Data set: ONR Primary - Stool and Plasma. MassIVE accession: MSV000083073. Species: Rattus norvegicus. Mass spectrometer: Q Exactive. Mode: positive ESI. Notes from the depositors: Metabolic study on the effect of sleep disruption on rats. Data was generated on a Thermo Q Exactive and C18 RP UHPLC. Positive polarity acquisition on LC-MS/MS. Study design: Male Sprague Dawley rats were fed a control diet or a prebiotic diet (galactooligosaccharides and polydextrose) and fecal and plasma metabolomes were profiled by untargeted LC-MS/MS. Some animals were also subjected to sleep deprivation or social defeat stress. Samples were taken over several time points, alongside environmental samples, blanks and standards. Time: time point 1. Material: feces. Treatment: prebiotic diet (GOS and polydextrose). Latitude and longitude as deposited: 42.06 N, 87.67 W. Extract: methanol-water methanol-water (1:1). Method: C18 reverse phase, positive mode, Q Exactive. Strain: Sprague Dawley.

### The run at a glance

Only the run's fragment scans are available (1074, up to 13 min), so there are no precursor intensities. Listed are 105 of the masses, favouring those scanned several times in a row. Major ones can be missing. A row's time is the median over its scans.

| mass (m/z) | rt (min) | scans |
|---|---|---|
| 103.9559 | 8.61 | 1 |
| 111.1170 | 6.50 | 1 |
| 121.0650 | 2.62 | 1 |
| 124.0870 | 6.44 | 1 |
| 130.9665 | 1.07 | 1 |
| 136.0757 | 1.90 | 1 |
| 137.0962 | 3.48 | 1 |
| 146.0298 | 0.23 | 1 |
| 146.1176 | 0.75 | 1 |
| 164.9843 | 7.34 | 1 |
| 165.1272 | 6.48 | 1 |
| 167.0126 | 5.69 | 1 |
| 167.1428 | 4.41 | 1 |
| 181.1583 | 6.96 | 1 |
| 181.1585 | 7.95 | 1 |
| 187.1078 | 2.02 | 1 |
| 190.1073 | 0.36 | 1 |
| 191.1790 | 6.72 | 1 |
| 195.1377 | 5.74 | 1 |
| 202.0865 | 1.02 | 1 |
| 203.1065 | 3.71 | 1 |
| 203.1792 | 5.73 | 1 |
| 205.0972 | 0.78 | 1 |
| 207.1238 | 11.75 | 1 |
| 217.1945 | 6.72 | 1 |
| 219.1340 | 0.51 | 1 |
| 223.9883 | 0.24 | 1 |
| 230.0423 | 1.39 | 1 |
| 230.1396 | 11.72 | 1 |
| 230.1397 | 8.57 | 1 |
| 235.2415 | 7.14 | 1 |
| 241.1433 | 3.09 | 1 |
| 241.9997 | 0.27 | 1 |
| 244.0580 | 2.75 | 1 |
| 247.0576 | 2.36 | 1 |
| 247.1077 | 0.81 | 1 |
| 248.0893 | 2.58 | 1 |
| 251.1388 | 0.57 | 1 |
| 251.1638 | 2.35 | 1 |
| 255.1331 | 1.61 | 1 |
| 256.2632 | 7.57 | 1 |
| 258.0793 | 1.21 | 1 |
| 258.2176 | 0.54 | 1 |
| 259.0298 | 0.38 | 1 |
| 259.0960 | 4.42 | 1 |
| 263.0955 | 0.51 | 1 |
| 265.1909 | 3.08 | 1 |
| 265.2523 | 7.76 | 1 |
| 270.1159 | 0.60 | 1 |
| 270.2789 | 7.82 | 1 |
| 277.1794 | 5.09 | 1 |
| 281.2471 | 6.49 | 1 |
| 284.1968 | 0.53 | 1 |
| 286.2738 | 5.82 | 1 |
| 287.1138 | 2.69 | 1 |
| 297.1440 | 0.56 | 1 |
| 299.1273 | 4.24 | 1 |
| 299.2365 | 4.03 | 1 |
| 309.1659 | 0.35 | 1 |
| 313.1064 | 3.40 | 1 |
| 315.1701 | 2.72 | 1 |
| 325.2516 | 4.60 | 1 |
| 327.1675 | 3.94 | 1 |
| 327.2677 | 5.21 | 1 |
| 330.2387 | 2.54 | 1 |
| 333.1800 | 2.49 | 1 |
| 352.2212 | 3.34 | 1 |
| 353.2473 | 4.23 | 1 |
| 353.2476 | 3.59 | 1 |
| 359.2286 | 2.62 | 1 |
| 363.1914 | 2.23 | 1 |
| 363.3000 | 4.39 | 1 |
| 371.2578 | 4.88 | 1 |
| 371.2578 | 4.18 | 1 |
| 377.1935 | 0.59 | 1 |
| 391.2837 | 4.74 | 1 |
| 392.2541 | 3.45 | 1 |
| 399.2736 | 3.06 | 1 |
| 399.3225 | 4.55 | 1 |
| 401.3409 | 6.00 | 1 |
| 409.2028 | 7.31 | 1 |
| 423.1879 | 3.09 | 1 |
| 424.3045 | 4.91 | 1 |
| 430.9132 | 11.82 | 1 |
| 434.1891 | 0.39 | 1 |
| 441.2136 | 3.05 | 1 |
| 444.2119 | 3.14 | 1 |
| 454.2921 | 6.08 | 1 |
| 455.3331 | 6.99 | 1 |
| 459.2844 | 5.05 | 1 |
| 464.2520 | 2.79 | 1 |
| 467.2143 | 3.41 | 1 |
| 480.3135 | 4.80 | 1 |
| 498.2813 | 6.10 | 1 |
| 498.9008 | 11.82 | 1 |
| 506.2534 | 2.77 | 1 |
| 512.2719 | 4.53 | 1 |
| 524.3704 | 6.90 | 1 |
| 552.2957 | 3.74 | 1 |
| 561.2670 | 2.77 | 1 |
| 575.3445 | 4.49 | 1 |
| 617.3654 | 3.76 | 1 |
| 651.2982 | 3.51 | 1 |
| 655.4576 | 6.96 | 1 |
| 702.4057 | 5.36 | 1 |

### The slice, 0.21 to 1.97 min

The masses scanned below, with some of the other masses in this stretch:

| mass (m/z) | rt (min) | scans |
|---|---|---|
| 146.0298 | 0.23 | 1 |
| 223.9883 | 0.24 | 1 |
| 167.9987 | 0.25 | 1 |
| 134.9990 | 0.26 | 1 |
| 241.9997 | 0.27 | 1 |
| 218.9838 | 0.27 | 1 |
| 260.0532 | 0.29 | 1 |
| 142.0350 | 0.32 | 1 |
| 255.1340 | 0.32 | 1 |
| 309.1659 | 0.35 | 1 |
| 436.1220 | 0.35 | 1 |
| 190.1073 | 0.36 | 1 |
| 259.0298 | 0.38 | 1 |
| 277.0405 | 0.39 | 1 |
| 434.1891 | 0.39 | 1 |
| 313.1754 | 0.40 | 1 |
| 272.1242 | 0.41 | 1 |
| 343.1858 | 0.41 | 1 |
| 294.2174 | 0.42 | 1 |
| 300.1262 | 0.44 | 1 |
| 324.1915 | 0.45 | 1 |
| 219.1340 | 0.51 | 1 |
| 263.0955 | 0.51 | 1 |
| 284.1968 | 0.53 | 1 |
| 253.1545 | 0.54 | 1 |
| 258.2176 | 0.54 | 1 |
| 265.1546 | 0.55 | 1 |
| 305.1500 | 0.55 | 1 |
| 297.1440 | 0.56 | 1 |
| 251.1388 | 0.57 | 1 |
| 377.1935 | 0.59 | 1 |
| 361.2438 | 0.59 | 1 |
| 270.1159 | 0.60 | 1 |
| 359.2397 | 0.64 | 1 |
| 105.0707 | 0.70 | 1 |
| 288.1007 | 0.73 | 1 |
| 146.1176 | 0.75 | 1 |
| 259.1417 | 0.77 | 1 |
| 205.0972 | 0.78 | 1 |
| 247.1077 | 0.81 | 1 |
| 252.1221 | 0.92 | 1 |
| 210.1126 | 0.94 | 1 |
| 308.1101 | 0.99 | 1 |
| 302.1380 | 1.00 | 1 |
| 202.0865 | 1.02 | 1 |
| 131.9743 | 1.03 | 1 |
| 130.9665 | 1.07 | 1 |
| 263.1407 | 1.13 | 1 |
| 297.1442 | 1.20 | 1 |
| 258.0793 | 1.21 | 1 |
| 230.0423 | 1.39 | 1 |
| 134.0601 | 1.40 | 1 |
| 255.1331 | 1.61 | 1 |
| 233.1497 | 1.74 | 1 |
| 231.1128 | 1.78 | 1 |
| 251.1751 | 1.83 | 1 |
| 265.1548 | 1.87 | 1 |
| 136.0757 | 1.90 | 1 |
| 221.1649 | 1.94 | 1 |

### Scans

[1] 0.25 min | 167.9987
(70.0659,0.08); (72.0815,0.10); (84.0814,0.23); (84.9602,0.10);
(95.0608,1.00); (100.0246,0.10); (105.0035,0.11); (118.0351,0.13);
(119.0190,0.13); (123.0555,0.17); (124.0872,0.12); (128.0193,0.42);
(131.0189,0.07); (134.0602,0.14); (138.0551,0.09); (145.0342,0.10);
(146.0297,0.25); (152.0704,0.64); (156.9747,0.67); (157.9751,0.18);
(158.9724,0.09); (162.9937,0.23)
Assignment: No formula scored well. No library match.

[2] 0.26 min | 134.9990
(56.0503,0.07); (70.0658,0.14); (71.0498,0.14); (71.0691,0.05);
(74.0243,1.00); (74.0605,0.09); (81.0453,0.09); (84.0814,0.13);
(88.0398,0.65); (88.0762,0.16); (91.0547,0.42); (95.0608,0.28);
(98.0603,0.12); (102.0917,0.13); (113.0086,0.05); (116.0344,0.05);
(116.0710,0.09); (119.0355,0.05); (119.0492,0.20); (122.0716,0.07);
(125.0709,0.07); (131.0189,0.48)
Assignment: Low-mass fragments fit 74.0243 C2H4NO2+. No formula scored well. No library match.

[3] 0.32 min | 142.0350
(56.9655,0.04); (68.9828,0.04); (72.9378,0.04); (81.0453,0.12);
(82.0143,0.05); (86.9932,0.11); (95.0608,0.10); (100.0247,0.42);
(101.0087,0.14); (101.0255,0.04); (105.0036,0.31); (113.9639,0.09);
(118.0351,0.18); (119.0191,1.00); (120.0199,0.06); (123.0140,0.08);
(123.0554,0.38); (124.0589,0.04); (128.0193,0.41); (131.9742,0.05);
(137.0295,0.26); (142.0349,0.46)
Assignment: Mass differences fit C2H2O to 100.0247. No formula scored well. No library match.

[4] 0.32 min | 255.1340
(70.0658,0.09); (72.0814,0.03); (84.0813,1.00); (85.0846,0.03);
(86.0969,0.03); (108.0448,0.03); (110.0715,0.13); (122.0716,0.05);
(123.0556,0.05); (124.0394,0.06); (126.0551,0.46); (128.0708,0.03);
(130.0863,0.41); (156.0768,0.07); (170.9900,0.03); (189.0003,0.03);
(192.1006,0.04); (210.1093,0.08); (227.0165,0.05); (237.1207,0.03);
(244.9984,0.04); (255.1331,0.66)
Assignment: C12H19N2O4+; most likely C12H18N2O4 as [M+H]+. No structure assigned. Class: Carboxylic acids and derivatives.
Structure candidates for C12H18N2O4 [M+H]+, most likely first:
- Pyridosine, Cc1cc(=O)c(O)cn1CCCCC(N)C(=O)O, p=0.08
- Furosine, NC(CCCCNCC(=O)c1ccco1)C(=O)O, p=0.06
- none of these, p=0.86
Assigned peaks:
- 255.1331 C12H19N2O4+ (precursor)
- 130.0863 C6H12NO2+ loss of C6H7NO2
- 126.0551 C6H8NO2+ loss of C6H11NO2
- 124.0394 C6H6NO2+ loss of C6H13NO2
- 123.0556 C6H7N2O+ loss of C6H12O3
- 84.0813 C5H10N+ loss of C7H9NO4
- 70.0658 C4H8N+ loss of C8H11NO4

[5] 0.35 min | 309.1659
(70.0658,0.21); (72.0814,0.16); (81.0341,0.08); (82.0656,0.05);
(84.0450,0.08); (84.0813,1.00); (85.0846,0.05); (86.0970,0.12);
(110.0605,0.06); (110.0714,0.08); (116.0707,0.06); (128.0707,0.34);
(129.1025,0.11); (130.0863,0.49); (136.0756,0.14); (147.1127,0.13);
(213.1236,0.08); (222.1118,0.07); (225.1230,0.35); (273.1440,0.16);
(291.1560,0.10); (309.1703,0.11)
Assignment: Likely fructosyl-lysine, NC(CCCCNCC(=O)C(O)C(O)C(O)CO)C(=O)O (C12H24N2O7, [M+H]+). Class: Carboxylic acids and derivatives.
Structure candidates for C12H24N2O7 [M+H]+, most likely first:
- fructosyl-lysine, NC(CCCCNCC(=O)C(O)C(O)C(O)CO)C(=O)O, p=0.77
- none of these, p=0.23
Assigned peaks:
- 291.1560 C12H23N2O6+ loss of H2O
- 225.1230 C11H17N2O3+
- 213.1236 C10H17N2O3+
- 147.1127 C6H15N2O2+ (piece *NCCCCC(N)C(=O)O)
- 136.0756 C8H10NO+
- 130.0863 C6H12NO2+ (piece *CCCCC(N)C(=O)O)
- 129.1025 C6H13N2O+ loss of C6H12O6
- 128.0707 C6H10NO2+ loss of C6H15NO5
- 116.0707 C5H10NO2+ (piece *CCCC(N)C(=O)O)
- 110.0605 C6H8NO+
- 86.0970 C5H12N+
- 84.0813 C5H10N+
- 84.0450 C4H6NO+
- 82.0656 C5H8N+
- 81.0341 C5H5O+
- 72.0814 C4H10N+
- 70.0658 C4H8N+

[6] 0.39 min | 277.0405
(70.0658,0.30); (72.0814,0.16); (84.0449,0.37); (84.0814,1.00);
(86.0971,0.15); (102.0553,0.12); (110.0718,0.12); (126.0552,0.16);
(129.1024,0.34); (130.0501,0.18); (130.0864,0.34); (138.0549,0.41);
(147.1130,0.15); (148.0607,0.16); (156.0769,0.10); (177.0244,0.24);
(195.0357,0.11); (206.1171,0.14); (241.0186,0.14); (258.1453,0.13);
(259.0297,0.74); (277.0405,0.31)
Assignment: Mass differences fit H2O to 259.0297. Low-mass fragments fit 84.0449 C4H6NO+, 72.0814 C4H10N+, 70.0658 C4H8N+. Possible markers: 84.0449 (glutamate or glutamine fragment), 70.0658 (proline immonium). Tentative formulas, best first: C9H14N2O4PS+ 0.20. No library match.

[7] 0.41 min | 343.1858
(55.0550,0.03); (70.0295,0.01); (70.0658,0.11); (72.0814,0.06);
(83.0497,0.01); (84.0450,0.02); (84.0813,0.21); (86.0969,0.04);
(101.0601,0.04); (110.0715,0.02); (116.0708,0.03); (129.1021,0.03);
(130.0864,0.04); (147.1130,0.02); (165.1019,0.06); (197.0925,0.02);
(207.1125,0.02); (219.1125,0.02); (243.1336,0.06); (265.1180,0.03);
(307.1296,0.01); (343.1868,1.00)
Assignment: Low-mass fragments fit 147.1130 C6H15N2O2+, 130.0864 C6H12NO2+, 116.0708 C5H10NO2+, 110.0715 C5H8N3+, 101.0601 C5H9O2+, 86.0969 C5H12N+, 84.0813 C5H10N+, 84.0450 C4H6NO+, 83.0497 C5H7O+, 72.0814 C4H10N+, 70.0658 C4H8N+, 70.0295 C3H4NO+. Possible markers: 86.0969 (leucine or isoleucine immonium), 84.0813 (lysine or pipecolate immonium), 70.0658 (proline immonium). No formula scored well. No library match.

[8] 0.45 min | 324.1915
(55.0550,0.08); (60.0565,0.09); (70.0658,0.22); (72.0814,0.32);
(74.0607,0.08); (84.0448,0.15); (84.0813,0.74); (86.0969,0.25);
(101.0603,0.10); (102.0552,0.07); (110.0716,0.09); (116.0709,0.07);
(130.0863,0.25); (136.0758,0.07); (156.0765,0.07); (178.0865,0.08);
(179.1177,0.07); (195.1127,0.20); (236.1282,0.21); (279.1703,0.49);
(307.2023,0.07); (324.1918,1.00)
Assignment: Tentative composition C16H26N3O4+. The call may need more than this one scan.
Assigned peaks:
- 324.1918 C16H26N3O4+ (precursor)
- 279.1703 C15H23N2O3+ loss of CH3NO
- 236.1282 C13H18NO3+ loss of C3H8N2O
- 195.1127 C10H15N2O2+ loss of C6H11NO2
- 179.1177 C10H15N2O+ loss of C6H11NO3
- 178.0865 C10H12NO2+ loss of C6H14N2O2
- 156.0765 C6H10N3O2+ loss of C10H16O2
- 136.0758 C8H10NO+ loss of C8H16N2O3
- 130.0863 C6H12NO2+ loss of C10H14N2O2
- 116.0709 C5H10NO2+
- 110.0716 C5H8N3+
- 102.0552 C4H8NO2+
- 101.0603 C5H9O2+
- 86.0969 C5H12N+
- 84.0813 C5H10N+
- 84.0448 C4H6NO+
- 74.0607 C3H8NO+
- 72.0814 C4H10N+
- 70.0658 C4H8N+
- 55.0550 C4H7+

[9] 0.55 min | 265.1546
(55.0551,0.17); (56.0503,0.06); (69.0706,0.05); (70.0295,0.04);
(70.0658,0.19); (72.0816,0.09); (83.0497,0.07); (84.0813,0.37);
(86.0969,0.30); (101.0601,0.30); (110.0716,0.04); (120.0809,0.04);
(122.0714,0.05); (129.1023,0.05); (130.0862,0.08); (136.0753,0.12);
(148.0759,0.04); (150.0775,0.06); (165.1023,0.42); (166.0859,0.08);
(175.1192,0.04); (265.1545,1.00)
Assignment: C14H21N2O3+; most likely C14H20N2O3 as [M+H]+. No structure assigned.
Assigned peaks:
- 265.1545 C14H21N2O3+ (precursor)
- 166.0859 C9H12NO2+ loss of C5H9NO
- 165.1023 C9H13N2O+ loss of C5H8O2
- 148.0759 C9H10NO+ loss of C5H11NO2
- 136.0753 C8H10NO+ loss of C6H11NO2
- 130.0862 C6H12NO2+ loss of C8H9NO
- 129.1023 C6H13N2O+ loss of C8H8O2
- 120.0809 C8H10N+ loss of C6H11NO3
- 101.0601 C5H9O2+ loss of C9H12N2O
- 86.0969 C5H12N+ loss of C9H9NO3
- 84.0813 C5H10N+ loss of C9H11NO3
- 83.0497 C5H7O+ loss of C9H14N2O2
- 72.0816 C4H10N+ loss of C10H11NO3
- 70.0658 C4H8N+ loss of C10H13NO3
- 70.0295 C3H4NO+ loss of C11H17NO2
- 69.0706 C5H9+ loss of C9H12N2O3
- 56.0503 C3H6N+
- 55.0551 C4H7+

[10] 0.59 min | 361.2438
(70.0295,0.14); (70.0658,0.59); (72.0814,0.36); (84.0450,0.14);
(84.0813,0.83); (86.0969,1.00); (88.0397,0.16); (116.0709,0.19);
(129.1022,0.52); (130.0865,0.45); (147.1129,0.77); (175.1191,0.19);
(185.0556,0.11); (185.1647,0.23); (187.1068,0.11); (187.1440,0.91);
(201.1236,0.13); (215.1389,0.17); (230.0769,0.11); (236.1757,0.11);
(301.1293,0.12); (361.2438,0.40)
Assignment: [M+H]+ of C16H32N4O5; a weak lead is threonylisoleucyllysine, CCC(C)C(NC(=O)C(N)C(C)O)C(=O)NC(CCCCN)C(=O)O or something close to it. Class: Polypeptides.
Structure candidates for C16H32N4O5 [M+H]+, most likely first:
- threonylisoleucyllysine, CCC(C)C(NC(=O)C(N)C(C)O)C(=O)NC(CCCCN)C(=O)O, p=0.11
- threonylleucyllysine, CC(C)CC(NC(=O)C(N)C(C)O)C(=O)NC(CCCCN)C(=O)O, p=0.09
- none of these, p=0.80
Assigned peaks:
- 361.2438 C16H33N4O5+ (precursor)
- 236.1757 C13H22N3O+
- 215.1389 C10H19N2O3+ loss of C6H14N2O2
- 201.1236 C9H17N2O3+ loss of C7H16N2O2
- 187.1440 C9H19N2O2+ loss of C7H14N2O3
- 185.1647 C10H21N2O+ loss of C6H12N2O4
- 185.0556 C7H9N2O4+
- 175.1191 C6H15N4O2+ loss of C10H18O3
- 147.1129 C6H15N2O2+
- 130.0865 C6H12NO2+
- 129.1022 C6H13N2O+
- 116.0709 C5H10NO2+
- 88.0397 C3H6NO2+
- 86.0969 C5H12N+
- 84.0813 C5H10N+
- 84.0450 C4H6NO+
- 72.0814 C4H10N+
- 70.0658 C4H8N+
- 70.0295 C3H4NO+

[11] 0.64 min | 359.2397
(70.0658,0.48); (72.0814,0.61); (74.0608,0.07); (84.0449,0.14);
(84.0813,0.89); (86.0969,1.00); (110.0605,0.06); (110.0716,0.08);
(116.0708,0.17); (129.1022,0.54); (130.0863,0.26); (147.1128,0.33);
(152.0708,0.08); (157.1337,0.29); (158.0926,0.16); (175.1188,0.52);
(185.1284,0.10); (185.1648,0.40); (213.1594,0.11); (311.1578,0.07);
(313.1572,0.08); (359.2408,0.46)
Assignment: C15H31N6O4+; most likely C15H30N6O4 as [M+H]+. No structure assigned. Class: Polypeptides.
Structure candidates for C15H30N6O4 [M+H]+, most likely first:
- leucylalanylarginine, CC(C)CC(N)C(=O)NC(C)C(=O)NC(CCCN=C(N)N)C(=O)O, p=0.06
- alanylleucylarginine, CC(C)CC(NC(=O)C(C)N)C(=O)NC(CCCN=C(N)N)C(=O)O, p=0.05
- none of these, p=0.89
Assigned peaks:
- 359.2408 C15H31N6O4+ (precursor)
- 213.1594 C11H21N2O2+ loss of C4H10N4O2
- 185.1648 C10H21N2O+ loss of C5H10N4O3
- 185.1284 C9H17N2O2+ loss of C6H14N4O2
- 175.1188 C6H15N4O2+ loss of C9H16N2O2
- 158.0926 C6H12N3O2+
- 157.1337 C8H17N2O+
- 152.0708 C8H10NO2+
- 147.1128 C6H15N2O2+
- 130.0863 C6H12NO2+
- 129.1022 C6H13N2O+
- 116.0708 C5H10NO2+
- 110.0716 C5H8N3+
- 110.0605 C6H8NO+
- 86.0969 C5H12N+
- 84.0813 C5H10N+
- 84.0449 C4H6NO+
- 74.0608 C3H8NO+
- 72.0814 C4H10N+
- 70.0658 C4H8N+

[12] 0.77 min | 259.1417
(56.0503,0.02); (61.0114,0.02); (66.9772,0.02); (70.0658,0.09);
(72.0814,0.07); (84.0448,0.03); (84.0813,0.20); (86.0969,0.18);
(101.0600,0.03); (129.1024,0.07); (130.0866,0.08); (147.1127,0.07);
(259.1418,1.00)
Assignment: C13H20N2NaO2+; most likely C13H20N2O2 as [M+Na]+. No structure assigned. Another ion of the same compound would help confirm this.
Assigned peaks:
- 259.1418 C13H20N2NaO2+ (precursor)
- 147.1127 C6H15N2O2+ loss of C7H5Na
- 130.0866 C6H12NO2+ loss of C7H8NNa
- 129.1024 C6H13N2O+ loss of C7H7NaO
- 101.0600 C5H9O2+ loss of C8H11N2Na
- 86.0969 C5H12N+ loss of C8H8NNaO2
- 84.0813 C5H10N+ loss of C8H10NNaO2
- 84.0448 C4H6NO+ loss of C9H14NNaO
- 72.0814 C4H10N+ loss of C9H10NNaO2
- 70.0658 C4H8N+ loss of C9H12NNaO2
- 56.0503 C3H6N+

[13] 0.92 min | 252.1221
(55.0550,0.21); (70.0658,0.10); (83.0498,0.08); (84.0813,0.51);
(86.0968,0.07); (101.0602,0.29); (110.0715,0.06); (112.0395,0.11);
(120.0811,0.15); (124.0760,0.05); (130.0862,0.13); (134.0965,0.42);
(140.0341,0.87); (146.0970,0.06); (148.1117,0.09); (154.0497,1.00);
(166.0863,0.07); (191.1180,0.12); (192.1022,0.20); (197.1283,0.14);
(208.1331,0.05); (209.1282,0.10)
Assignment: Tentative composition C13H18NO4+.
Assigned peaks:
- 208.1331 C12H18NO2+ loss of CO2
- 192.1022 C11H14NO2+ loss of C2H4O2
- 166.0863 C9H12NO2+ loss of C4H6O2
- 154.0497 C7H8NO3+ loss of C6H10O
- 148.1117 C10H14N+ loss of C3H4O4
- 146.0970 C10H12N+ loss of C3H6O4
- 140.0341 C6H6NO3+ loss of C7H12O
- 134.0965 C9H12N+ loss of C4H6O4
- 130.0862 C6H12NO2+ loss of C7H6O2
- 124.0760 C7H10NO+ loss of C6H8O3
- 120.0811 C8H10N+ loss of C5H8O4
- 112.0395 C5H6NO2+ loss of C8H12O2
- 101.0602 C5H9O2+ loss of C8H9NO2
- 86.0968 C5H12N+ loss of C8H6O4
- 84.0813 C5H10N+ loss of C8H8O4
- 83.0498 C5H7O+ loss of C8H11NO3
- 70.0658 C4H8N+ loss of C9H10O4
- 55.0550 C4H7+ loss of C9H11NO4

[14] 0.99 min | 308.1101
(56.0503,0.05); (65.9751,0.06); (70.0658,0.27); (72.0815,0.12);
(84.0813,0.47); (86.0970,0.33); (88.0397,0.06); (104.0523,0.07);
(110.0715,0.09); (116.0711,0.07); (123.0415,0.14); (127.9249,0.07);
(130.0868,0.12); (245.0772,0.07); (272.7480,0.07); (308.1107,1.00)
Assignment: Tentative composition C13H19NNaO6+.
Assigned peaks:
- 308.1107 C13H19NNaO6+ (precursor)
- 130.0868 C6H12NO2+ loss of C7H7NaO4
- 123.0415 C5H8NaO2+ loss of C8H11NO4
- 116.0711 C5H10NO2+ loss of C8H9NaO4
- 88.0397 C3H6NO2+
- 86.0970 C5H12N+
- 84.0813 C5H10N+
- 72.0815 C4H10N+
- 70.0658 C4H8N+
- 56.0503 C3H6N+

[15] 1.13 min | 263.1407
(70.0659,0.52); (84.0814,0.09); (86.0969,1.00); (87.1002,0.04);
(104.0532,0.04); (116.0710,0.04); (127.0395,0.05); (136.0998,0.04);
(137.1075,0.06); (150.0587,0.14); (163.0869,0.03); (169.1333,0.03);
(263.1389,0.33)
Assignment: C11H23N2O3S+; most likely C11H22N2O3S as [M+H]+. No structure assigned. Class: Carboxylic acids and derivatives.
Structure candidates for C11H22N2O3S [M+H]+, most likely first:
- Leu-met, CSCCC(NC(=O)C(N)CC(C)C)C(=O)O, p=0.17
- H-Ile-Met-OH, CCC(C)C(N)C(=O)NC(CCSC)C(=O)O, p=0.07
- none of these, p=0.76
Assigned peaks:
- 150.0587 C5H12NO2S+ loss of C6H11NO
- 137.1075 C8H13N2+
- 127.0395 C6H7O3+
- 86.0969 C5H12N+ loss of C6H11NO3S
- 84.0814 C5H10N+ loss of C6H13NO3S
- 70.0659 C4H8N+ loss of C7H15NO3S

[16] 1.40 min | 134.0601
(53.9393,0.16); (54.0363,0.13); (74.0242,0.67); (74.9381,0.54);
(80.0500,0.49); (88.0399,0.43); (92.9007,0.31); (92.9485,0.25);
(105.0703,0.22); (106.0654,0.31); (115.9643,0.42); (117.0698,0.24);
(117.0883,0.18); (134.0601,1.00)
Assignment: Composition C8H8NO+; not identified further. A better scan would help confirm this.

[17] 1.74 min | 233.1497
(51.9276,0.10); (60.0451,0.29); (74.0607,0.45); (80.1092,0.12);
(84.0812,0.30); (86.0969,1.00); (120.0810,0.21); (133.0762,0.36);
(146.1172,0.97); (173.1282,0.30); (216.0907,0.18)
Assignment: C10H21N2O4+; most likely C10H20N2O4 as [M+H]+. No structure assigned. Class: Carboxylic acids and derivatives.
Structure candidates for C10H20N2O4 [M+H]+, most likely first:
- CCC(C)C(NC(=O)C(N)CO)C(=O)OC (in silico), p=0.12
- none of these, p=0.88
Assigned peaks:
- 173.1282 C8H17N2O2+ loss of C2H4O2
- 146.1172 C7H16NO2+ loss of C3H5NO2
- 133.0762 C8H9N2+
- 120.0810 C8H10N+
- 86.0969 C5H12N+ loss of C5H9NO4
- 84.0812 C5H10N+ loss of C5H11NO4
- 74.0607 C3H8NO+ loss of C7H13NO3
- 60.0451 C2H6NO+ loss of C8H15NO3

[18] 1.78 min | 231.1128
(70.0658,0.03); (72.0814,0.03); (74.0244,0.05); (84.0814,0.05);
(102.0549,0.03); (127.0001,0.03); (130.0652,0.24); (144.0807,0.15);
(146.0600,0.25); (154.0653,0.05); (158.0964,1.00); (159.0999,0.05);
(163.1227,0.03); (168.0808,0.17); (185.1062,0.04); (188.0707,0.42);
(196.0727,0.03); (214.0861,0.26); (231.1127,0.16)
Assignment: Tetrahydroharman-3-carboxylic acid, C13H14N2O2, [M+H]+, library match (level 2). SMILES CC1NC(C(=O)O)Cc2c1[nH]c1ccccc21. (Alkaloids and derivatives > Harmala alkaloids).
Assigned peaks:
- 231.1127 C13H15N2O2+ (precursor)
- 214.0861 C13H12NO2+ loss of NH3
- 188.0707 C11H10NO2+ loss of C2H5N
- 168.0808 C12H10N+ loss of CH5NO2
- 158.0964 C11H12N+ loss of C2H3NO2
- 154.0653 C11H8N+ loss of C2H7NO2
- 146.0600 C9H8NO+ loss of C4H7NO
- 144.0807 C10H10N+ loss of C3H5NO2
- 130.0652 C9H8N+ indolylmethyl (quinolinium)
- 102.0549 C4H8NO2+ loss of C9H7N
- 74.0244 C2H4NO2+ loss of C11H11N

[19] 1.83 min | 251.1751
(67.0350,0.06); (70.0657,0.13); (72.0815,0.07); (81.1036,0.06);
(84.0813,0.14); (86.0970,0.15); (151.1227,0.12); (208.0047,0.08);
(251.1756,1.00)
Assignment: Composition C14H23N2O2+; not identified further.
Assigned peaks:
- 251.1756 C14H23N2O2+ (precursor)
- 151.1227 C9H15N2+ loss of C5H8O2
- 86.0970 C5H12N+ loss of C9H11NO2
- 84.0813 C5H10N+ loss of C9H13NO2
- 72.0815 C4H10N+ loss of C10H13NO2
- 70.0657 C4H8N+ loss of C10H15NO2

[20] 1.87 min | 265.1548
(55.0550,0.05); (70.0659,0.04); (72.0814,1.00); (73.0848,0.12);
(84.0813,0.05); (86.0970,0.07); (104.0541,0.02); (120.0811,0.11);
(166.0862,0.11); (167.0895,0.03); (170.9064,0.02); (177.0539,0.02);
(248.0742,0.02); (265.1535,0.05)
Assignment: C14H20N2O3, seen as [M+H]+. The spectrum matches Valylphenylalanine, CC(C)C(N)C(=O)NC(Cc1ccccc1)C(=O)O (MSI level 2). Compound class: Organic acids and derivatives > Carboxylic acids and derivatives.
Assigned peaks:
- 265.1535 C14H21N2O3+ (precursor)
- 166.0862 C9H12NO2+ (piece *NC(Cc1ccccc1)C(=O)O)
- 120.0811 C8H10N+ phenylalanine immonium
- 86.0970 C5H12N+ loss of C9H9NO3
- 84.0813 C5H10N+ loss of C9H11NO3
- 72.0814 C4H10N+ valine immonium
- 70.0659 C4H8N+ loss of C10H13NO3
- 55.0550 C4H7+

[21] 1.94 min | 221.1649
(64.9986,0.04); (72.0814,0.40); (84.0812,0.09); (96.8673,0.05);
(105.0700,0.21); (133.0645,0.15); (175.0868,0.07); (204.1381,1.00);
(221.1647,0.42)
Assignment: C13H21N2O+; most likely C13H20N2O as [M+H]+. No structure assigned.
Assigned peaks:
- 221.1647 C13H21N2O+ (precursor)
- 204.1381 C13H18NO+ loss of NH3
- 133.0645 C9H9O+ loss of C4H12N2
- 105.0700 C8H9+ loss of C5H12N2O
- 84.0812 C5H10N+ loss of C8H11NO
- 72.0814 C4H10N+ loss of C9H11NO

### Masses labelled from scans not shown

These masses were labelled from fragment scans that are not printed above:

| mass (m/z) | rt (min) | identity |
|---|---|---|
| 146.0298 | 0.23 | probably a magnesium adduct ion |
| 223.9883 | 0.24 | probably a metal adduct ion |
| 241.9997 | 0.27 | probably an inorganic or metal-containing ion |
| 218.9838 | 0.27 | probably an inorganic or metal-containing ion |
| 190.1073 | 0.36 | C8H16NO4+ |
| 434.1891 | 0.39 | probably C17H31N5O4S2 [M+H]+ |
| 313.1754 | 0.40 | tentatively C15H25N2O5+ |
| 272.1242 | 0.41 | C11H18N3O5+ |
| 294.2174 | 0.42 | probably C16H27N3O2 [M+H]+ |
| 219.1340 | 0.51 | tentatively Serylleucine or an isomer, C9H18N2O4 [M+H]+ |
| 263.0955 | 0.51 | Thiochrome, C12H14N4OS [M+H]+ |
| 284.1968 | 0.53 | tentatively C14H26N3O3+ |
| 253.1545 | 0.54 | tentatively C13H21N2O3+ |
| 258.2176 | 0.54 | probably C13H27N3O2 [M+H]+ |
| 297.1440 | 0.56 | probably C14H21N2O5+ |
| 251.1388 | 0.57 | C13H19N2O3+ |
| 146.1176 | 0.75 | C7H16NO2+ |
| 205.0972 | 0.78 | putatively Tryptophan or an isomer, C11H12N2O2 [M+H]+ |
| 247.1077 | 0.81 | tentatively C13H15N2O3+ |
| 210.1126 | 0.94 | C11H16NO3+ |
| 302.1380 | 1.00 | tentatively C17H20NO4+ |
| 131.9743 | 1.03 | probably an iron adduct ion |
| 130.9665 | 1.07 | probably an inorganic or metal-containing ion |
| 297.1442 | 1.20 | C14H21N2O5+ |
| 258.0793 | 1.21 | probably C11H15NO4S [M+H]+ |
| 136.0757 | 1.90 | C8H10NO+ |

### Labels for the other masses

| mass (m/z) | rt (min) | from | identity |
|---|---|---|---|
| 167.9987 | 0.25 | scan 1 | not assigned |
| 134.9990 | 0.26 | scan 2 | not assigned |
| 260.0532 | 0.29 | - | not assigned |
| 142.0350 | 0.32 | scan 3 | not assigned |
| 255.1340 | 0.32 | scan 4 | probably C12H18N2O4 [M+H]+ |
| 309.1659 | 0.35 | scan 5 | likely fructosyl-lysine, C12H24N2O7 [M+H]+ |
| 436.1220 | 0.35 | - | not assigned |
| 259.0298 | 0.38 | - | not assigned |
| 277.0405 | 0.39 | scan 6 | not assigned |
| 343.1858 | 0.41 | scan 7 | not assigned |
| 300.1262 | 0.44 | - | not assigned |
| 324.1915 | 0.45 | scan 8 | tentatively C16H26N3O4+ |
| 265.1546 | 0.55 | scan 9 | probably C14H20N2O3 [M+H]+ |
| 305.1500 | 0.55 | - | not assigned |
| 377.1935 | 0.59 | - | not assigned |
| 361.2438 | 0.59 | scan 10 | tentatively threonylisoleucyllysine or an isomer, C16H32N4O5 [M+H]+ |
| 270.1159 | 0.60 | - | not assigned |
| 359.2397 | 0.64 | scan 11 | probably C15H30N6O4 [M+H]+ |
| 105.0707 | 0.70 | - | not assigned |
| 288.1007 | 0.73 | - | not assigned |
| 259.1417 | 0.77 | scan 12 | probably C13H20N2O2 [M+Na]+ |
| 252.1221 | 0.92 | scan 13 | tentatively C13H18NO4+ |
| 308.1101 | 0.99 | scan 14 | tentatively C13H19NNaO6+ |
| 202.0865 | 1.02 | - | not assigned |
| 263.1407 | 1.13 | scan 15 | probably C11H22N2O3S [M+H]+ |
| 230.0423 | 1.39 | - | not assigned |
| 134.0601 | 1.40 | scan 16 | probably C8H8NO+ |
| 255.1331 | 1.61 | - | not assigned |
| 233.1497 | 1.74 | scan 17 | probably C10H20N2O4 [M+H]+ |
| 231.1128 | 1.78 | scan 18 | putatively Tetrahydroharman-3-carboxylic acid, C13H14N2O2 [M+H]+ |
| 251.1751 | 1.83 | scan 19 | C14H23N2O2+ |
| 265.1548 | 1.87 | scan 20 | putatively Valylphenylalanine, C14H20N2O3 [M+H]+ |
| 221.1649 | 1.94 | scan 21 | probably C13H20N2O [M+H]+ |